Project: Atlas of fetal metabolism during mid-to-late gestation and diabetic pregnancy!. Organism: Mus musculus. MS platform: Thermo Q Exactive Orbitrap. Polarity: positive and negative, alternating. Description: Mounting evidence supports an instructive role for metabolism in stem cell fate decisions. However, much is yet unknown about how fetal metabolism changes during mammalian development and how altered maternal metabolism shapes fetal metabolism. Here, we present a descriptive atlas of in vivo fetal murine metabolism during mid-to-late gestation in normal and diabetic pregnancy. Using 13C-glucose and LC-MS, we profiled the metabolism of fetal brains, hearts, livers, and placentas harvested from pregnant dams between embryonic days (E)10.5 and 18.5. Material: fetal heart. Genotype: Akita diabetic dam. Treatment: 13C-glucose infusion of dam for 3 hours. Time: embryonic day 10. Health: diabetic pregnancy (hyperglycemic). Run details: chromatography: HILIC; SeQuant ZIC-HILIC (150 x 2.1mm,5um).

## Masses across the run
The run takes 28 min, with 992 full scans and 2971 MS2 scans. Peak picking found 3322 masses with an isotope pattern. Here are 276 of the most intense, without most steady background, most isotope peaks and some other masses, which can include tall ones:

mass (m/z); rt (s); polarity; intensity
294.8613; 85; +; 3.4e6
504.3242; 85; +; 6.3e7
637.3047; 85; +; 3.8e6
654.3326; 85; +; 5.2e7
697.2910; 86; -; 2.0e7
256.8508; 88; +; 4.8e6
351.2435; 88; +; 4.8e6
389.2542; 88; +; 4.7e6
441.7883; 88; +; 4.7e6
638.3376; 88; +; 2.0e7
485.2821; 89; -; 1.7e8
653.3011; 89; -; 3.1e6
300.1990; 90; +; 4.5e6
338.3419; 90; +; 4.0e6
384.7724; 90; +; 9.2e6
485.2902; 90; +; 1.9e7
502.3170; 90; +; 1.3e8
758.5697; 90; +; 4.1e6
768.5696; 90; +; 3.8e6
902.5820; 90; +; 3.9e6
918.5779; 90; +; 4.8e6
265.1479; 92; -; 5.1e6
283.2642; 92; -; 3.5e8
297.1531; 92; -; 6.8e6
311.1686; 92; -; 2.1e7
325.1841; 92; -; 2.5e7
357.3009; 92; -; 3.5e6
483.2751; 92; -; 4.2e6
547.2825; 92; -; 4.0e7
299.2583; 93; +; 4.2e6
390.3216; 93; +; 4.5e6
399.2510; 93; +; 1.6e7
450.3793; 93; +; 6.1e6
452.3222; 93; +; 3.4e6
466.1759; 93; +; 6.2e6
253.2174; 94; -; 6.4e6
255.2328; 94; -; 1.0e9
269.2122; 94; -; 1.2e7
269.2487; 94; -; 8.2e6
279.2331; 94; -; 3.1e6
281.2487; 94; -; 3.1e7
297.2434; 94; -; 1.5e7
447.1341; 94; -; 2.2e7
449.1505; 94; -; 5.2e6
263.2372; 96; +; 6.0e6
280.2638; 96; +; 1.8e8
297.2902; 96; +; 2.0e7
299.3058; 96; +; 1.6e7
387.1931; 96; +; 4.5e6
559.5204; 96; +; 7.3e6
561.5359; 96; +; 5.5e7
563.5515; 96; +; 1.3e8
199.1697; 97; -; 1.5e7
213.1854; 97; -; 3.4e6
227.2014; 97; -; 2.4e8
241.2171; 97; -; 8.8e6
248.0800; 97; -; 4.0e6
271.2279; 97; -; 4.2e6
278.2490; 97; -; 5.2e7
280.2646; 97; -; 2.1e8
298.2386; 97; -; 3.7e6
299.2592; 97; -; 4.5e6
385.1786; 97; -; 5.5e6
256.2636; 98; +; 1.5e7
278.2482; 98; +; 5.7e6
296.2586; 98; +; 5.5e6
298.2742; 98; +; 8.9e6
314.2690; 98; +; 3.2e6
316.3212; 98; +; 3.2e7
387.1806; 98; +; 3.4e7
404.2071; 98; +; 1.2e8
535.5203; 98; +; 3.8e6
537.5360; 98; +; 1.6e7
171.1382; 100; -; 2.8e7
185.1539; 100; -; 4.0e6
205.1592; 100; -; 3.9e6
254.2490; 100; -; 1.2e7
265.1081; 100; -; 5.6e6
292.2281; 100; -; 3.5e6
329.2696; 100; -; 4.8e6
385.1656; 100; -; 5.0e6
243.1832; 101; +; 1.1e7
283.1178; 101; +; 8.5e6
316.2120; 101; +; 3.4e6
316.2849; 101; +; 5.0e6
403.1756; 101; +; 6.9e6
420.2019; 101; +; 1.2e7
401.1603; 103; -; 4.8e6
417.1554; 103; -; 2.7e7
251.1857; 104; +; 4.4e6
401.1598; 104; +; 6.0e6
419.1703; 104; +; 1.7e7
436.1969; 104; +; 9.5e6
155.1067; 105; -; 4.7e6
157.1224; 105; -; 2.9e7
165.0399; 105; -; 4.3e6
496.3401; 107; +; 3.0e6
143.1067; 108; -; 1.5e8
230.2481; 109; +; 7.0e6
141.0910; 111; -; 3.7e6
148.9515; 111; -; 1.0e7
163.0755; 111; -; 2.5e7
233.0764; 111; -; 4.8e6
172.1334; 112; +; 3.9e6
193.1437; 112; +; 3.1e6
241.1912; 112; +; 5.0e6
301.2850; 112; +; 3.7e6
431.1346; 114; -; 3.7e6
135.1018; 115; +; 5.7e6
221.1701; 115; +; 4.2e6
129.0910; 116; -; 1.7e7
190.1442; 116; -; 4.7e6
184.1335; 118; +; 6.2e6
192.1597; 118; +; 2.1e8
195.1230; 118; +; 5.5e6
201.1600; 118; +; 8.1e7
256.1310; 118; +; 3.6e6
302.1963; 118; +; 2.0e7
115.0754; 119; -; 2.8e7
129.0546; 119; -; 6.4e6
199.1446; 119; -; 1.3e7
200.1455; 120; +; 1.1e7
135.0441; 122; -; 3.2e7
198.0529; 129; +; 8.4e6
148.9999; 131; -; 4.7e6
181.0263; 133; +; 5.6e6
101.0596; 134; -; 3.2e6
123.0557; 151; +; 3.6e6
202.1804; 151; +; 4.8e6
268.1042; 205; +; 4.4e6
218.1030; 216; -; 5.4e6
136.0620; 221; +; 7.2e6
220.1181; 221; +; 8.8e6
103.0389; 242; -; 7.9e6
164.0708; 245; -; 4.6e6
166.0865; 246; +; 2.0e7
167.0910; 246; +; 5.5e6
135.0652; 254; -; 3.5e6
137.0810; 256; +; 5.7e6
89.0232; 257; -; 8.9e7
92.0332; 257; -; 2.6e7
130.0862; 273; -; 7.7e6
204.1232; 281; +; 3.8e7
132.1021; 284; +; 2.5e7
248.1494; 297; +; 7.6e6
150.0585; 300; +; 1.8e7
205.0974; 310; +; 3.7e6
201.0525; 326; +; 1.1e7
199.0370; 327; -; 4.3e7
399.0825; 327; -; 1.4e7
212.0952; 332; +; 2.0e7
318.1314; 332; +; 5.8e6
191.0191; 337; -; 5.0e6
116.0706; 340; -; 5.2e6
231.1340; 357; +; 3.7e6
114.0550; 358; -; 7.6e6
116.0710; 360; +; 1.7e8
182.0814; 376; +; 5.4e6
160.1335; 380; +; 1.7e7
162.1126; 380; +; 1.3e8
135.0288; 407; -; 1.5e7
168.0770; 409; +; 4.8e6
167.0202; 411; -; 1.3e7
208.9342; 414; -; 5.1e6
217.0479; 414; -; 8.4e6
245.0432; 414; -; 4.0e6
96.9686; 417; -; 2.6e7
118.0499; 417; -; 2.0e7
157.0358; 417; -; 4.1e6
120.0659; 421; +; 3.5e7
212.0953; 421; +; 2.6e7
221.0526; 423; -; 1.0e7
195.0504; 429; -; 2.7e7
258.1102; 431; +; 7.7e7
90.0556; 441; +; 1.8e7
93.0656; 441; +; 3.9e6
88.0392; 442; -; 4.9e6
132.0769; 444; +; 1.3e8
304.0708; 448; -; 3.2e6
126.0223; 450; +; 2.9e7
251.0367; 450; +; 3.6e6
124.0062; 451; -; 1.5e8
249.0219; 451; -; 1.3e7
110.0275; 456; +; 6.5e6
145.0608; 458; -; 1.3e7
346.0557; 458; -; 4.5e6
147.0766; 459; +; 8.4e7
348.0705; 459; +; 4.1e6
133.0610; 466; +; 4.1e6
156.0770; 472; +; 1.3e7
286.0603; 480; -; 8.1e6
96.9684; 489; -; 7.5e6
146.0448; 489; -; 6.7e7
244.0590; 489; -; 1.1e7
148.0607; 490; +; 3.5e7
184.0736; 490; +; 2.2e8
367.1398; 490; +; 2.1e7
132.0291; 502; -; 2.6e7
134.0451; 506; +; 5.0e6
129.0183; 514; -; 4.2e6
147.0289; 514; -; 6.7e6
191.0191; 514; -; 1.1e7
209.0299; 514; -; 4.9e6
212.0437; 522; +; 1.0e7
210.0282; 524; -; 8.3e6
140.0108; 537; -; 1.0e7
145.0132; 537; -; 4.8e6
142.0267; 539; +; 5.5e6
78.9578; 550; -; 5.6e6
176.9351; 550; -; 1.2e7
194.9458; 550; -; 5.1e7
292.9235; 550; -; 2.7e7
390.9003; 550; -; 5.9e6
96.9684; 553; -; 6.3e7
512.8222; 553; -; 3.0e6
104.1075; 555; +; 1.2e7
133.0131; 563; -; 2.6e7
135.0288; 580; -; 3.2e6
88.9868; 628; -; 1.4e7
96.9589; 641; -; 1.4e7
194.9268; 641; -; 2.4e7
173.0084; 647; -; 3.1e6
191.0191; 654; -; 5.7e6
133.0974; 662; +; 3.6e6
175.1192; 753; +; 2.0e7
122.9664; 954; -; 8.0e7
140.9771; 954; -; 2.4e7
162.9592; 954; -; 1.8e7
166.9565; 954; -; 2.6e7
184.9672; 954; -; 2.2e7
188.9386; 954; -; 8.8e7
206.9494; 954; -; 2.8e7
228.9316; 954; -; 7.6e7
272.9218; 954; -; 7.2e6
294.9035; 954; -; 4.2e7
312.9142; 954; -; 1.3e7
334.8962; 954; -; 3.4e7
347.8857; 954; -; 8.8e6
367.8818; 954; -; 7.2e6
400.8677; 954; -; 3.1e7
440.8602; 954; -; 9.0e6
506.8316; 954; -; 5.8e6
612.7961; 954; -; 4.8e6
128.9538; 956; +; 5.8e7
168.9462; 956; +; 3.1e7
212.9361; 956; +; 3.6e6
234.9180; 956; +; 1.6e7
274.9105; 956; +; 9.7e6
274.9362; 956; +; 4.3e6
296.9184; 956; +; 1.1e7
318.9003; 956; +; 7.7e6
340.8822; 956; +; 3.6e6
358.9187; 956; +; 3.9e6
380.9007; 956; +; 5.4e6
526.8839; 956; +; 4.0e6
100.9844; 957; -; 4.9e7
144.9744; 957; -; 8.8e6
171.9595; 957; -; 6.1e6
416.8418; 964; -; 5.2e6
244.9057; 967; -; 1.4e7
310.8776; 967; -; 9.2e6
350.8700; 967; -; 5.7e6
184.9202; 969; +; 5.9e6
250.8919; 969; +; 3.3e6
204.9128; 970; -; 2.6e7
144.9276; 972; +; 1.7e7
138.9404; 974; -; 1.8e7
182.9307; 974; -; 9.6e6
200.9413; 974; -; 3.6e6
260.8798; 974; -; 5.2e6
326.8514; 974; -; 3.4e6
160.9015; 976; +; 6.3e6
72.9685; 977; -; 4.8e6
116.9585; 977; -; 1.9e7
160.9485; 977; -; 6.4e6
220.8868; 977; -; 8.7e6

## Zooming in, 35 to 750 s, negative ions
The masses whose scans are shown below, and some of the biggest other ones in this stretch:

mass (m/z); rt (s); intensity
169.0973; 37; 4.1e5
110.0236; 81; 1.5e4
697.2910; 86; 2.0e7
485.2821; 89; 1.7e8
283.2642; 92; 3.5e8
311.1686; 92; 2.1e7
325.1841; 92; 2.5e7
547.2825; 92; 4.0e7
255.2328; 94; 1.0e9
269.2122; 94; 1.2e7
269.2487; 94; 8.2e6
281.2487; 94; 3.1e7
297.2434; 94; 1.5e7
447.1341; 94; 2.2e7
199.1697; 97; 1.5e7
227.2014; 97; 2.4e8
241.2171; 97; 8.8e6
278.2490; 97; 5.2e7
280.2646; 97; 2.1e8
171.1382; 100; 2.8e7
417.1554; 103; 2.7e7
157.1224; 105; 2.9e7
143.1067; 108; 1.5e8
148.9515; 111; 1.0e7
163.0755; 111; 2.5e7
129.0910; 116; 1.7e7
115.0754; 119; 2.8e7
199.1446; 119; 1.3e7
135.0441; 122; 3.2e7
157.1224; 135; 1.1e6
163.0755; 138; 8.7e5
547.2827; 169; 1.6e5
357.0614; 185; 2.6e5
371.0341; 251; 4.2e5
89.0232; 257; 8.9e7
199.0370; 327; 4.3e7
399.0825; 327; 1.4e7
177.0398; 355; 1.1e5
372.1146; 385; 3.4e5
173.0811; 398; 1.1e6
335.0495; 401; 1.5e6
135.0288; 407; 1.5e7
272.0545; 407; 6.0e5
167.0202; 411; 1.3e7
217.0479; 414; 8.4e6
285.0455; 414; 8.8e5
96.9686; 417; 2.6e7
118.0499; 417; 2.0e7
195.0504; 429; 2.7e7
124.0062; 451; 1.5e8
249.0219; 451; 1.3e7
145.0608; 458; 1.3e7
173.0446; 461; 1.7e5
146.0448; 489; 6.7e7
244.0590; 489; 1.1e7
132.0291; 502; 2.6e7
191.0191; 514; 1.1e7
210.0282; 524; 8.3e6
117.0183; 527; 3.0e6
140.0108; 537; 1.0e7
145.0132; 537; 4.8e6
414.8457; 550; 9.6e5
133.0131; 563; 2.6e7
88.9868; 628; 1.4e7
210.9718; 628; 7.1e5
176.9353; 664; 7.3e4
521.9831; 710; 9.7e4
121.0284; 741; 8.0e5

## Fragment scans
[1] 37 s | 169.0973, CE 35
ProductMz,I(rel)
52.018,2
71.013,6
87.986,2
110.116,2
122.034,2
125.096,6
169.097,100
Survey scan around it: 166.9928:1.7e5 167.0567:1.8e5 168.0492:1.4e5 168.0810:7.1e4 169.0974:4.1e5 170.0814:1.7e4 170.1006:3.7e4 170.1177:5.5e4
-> Composition C8H13N2O2-; not identified further. A better scan would help confirm this.

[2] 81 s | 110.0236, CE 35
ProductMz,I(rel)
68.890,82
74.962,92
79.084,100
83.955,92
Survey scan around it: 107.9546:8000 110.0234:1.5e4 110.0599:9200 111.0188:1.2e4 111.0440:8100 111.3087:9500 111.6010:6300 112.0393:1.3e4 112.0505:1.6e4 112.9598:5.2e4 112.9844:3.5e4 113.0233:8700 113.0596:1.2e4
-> Likely inorganic or metal-containing ion.

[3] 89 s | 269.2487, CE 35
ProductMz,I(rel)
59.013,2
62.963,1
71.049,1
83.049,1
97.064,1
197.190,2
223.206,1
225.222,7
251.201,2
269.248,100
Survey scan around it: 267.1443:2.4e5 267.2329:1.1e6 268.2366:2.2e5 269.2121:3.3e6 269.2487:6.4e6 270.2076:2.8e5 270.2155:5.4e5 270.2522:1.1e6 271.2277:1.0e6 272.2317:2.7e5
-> Composition C17H33O2-; not identified further. A better scan would help confirm this.

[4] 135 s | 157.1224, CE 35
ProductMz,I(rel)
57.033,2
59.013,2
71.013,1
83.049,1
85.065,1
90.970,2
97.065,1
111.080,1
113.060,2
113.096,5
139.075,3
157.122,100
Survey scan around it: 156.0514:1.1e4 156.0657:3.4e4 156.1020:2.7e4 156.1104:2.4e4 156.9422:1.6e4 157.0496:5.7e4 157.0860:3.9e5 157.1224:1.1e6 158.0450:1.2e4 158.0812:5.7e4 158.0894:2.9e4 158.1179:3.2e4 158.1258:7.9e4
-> Composition C9H17O2-; not identified further. A better scan would help confirm this.

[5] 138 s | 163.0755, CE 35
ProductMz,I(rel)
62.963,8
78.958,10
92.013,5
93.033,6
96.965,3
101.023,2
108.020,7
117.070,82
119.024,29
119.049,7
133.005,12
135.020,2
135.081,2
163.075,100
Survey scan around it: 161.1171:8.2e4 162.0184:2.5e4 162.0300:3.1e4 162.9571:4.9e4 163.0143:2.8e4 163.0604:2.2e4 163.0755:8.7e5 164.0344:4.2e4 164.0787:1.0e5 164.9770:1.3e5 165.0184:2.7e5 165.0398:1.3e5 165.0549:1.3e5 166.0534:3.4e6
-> Mass differences fit CH2O2 to 117.070. Fragments with one fitting formula: 108.020 C4H2N3O-.

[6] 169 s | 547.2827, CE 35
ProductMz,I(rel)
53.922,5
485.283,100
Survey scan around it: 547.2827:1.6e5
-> Tentative formulas, best first: C30H44O7P- 0.22.

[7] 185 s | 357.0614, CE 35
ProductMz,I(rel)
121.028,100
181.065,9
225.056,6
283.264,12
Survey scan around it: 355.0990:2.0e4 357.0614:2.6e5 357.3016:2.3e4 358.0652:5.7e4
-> Tentative formulas, best first: C12H14N4O7P- 0.13.

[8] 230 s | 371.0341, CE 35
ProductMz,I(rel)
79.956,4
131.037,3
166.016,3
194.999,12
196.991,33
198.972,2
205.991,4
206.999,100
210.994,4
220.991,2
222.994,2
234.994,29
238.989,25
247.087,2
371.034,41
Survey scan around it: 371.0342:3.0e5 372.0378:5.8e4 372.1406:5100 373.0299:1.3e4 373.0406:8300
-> Likely formula C17H12N2O6S ([M-H]-, ion C17H11N2O6S-).
Possible structures for C17H12N2O6S [M-H]- (probability):
- 0.25 4-[(2-hydroxy-6-sulfonaphthalen-1-yl)diazenyl]benzoic acid, O=C(O)c1ccc(N=Nc2c(O)ccc3cc(S(=O)(=O)O)ccc23)cc1
- 0.04 3-[(2-hydroxy-6-sulfonaphthalen-1-yl)diazenyl]benzoic acid, O=C(O)c1cccc(N=Nc2c(O)ccc3cc(S(=O)(=O)O)ccc23)c1
- 0.71 not listed

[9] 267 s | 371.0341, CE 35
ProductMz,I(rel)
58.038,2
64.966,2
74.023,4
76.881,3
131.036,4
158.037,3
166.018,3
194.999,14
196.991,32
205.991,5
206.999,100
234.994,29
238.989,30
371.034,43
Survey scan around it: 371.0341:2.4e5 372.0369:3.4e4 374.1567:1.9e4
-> Likely formula C17H12N2O6S ([M-H]-, ion C17H11N2O6S-).
Possible structures for C17H12N2O6S [M-H]- (probability):
- 0.25 4-[(2-hydroxy-6-sulfonaphthalen-1-yl)diazenyl]benzoic acid, O=C(O)c1ccc(N=Nc2c(O)ccc3cc(S(=O)(=O)O)ccc23)cc1
- 0.04 3-[(2-hydroxy-6-sulfonaphthalen-1-yl)diazenyl]benzoic acid, O=C(O)c1cccc(N=Nc2c(O)ccc3cc(S(=O)(=O)O)ccc23)c1
- 0.71 not listed

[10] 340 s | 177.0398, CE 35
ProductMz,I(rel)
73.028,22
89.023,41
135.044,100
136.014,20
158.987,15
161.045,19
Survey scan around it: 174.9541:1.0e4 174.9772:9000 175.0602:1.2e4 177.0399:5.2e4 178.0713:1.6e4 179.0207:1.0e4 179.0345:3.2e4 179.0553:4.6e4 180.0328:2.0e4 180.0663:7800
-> Tentative composition C6H9O6-. Another ion of the same compound would help confirm this. Much of the strong signal is not assigned to this ion.

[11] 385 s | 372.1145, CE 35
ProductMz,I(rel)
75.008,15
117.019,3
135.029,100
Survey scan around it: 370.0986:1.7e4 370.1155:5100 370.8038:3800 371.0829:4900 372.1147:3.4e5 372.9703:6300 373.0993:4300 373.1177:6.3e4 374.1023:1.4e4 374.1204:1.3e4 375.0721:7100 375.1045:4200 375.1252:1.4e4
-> Unassigned.

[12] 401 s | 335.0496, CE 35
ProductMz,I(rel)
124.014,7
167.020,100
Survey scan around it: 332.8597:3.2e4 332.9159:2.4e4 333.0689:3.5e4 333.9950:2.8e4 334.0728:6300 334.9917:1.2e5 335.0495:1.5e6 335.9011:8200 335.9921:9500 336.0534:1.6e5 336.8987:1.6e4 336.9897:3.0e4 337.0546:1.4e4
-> Composition C10H7N8O6-; not identified further. A better scan would help confirm this.

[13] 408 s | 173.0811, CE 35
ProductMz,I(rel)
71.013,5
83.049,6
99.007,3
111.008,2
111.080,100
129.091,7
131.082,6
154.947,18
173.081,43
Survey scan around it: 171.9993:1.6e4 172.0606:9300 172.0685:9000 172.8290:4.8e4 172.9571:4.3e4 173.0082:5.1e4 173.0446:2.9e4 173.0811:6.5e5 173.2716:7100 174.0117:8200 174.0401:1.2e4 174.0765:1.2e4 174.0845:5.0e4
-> Tentative composition C8H13O4-. A better scan would help confirm this.

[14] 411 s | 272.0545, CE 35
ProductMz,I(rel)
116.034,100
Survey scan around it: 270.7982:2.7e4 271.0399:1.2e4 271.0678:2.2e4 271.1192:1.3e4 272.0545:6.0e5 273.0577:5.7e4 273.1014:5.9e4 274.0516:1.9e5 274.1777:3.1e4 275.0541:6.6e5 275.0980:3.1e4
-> Tentative composition C8H15ClNO7-.

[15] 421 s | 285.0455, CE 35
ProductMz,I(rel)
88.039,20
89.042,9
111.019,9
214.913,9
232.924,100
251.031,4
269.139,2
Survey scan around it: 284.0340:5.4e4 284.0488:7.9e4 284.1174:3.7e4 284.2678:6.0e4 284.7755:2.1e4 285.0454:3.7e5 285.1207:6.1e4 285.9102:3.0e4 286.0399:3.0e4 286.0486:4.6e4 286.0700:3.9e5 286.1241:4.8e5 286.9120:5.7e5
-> Likely inorganic or metal-containing ion.

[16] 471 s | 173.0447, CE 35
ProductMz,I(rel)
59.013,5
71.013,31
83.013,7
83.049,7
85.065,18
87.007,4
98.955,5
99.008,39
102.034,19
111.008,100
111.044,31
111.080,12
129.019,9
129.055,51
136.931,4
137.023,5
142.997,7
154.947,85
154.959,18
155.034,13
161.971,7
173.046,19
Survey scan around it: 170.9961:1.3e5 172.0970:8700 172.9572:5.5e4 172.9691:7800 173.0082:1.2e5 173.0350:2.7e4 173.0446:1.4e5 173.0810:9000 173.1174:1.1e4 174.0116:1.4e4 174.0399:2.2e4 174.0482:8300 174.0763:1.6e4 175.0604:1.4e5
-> Tentative composition C7H9O5-. The call may need more than this one scan. The spectrum may be mixed.

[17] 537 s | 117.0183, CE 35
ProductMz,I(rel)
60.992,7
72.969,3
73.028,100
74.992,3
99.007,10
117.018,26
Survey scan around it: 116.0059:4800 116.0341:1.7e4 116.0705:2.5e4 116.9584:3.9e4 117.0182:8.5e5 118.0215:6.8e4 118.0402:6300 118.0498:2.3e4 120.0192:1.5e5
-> Mass differences fit H2O to 99.007, CO2 to 73.028.

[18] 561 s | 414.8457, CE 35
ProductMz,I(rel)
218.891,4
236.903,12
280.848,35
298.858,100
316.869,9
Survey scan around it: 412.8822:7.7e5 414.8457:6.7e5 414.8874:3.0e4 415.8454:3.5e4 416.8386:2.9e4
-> Likely inorganic or metal-containing ion.

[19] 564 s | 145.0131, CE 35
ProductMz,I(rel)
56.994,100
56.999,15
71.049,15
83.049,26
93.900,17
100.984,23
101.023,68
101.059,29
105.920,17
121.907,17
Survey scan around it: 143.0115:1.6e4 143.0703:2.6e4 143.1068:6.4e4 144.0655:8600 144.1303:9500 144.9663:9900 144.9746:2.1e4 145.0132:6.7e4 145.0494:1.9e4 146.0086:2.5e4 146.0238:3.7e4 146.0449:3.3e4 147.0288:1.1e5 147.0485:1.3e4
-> Mass differences fit CO2 to 101.023. Fragments with one fitting formula: 56.999 C2HO2-.

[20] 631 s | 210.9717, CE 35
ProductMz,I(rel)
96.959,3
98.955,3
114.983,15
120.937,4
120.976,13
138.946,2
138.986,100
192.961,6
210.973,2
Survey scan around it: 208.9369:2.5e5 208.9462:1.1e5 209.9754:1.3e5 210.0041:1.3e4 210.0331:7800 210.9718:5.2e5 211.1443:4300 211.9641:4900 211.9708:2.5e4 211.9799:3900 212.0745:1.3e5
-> Likely inorganic or metal-containing ion.

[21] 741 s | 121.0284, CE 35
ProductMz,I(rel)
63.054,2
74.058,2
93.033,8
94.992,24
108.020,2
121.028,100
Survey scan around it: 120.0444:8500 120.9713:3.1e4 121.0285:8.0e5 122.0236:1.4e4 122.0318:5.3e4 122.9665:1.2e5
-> Mass differences fit CO to 93.033. Fragments with one fitting formula: 108.020 C4H2N3O-.

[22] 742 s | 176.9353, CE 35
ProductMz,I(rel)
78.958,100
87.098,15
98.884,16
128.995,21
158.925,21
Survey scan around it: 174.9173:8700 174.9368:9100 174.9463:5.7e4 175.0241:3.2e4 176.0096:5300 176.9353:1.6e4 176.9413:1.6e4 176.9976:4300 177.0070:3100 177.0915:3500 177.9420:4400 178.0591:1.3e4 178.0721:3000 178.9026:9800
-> Mass differences fit H3PO4 to 78.958. The spectrum may be mixed.

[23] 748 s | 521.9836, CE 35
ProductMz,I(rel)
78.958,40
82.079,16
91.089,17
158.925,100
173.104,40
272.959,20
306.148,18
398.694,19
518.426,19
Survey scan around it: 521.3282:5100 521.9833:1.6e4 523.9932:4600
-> Assigned ions: 173.104 C6H13N4O2-, 91.089 C3H11N2O-. Composition C10H15N5O14P3-; not identified further. Much of the strong signal is not assigned to this ion.

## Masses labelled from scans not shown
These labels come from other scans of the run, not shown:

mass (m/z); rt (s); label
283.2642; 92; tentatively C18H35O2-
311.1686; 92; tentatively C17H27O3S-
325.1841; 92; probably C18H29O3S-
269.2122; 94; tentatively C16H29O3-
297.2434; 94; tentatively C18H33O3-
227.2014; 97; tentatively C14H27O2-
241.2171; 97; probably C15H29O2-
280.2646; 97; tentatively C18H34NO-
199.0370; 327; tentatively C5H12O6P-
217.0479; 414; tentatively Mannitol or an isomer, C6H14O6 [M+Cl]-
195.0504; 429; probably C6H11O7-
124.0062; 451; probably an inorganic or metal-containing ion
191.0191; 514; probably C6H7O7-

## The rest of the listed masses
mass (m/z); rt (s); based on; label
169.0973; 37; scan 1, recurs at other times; probably C8H13N2O2- (perhaps background, or a peak's tail)
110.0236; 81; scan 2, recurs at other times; probably an inorganic or metal-containing ion (perhaps background, or a peak's tail)
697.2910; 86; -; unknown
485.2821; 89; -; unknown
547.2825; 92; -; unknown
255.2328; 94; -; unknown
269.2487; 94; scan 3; probably C17H33O2-
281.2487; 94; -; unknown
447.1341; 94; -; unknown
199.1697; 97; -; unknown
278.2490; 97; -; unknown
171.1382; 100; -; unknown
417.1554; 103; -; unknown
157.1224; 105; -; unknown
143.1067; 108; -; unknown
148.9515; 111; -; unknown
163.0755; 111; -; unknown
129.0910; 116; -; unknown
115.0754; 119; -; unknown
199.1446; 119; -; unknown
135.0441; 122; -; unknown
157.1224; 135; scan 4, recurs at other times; probably C9H17O2- (perhaps background, or a peak's tail)
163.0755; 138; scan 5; unknown
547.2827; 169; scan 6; unknown
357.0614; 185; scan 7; unknown
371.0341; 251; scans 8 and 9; probably C17H12N2O6S [M-H]-
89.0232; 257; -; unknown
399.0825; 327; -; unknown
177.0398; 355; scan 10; tentatively C6H9O6- (the spectrum may be mixed)
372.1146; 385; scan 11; unknown
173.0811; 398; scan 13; tentatively C8H13O4-
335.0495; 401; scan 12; probably C10H7N8O6-
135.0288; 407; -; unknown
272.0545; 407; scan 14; tentatively C8H15ClNO7-
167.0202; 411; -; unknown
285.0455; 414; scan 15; probably an inorganic or metal-containing ion
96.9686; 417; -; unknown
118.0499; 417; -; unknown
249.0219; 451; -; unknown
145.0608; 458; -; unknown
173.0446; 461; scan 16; tentatively C7H9O5- (the spectrum may be mixed)
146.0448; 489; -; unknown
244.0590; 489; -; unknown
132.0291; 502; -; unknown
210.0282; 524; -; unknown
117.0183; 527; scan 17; unknown
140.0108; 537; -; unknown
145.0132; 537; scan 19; unknown
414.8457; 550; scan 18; probably an inorganic or metal-containing ion
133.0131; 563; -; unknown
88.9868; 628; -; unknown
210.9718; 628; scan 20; probably an inorganic or metal-containing ion
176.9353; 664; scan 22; unknown
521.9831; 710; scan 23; probably C10H15N5O14P3- (the spectrum may be mixed)
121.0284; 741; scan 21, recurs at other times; unknown (perhaps background, or a peak's tail)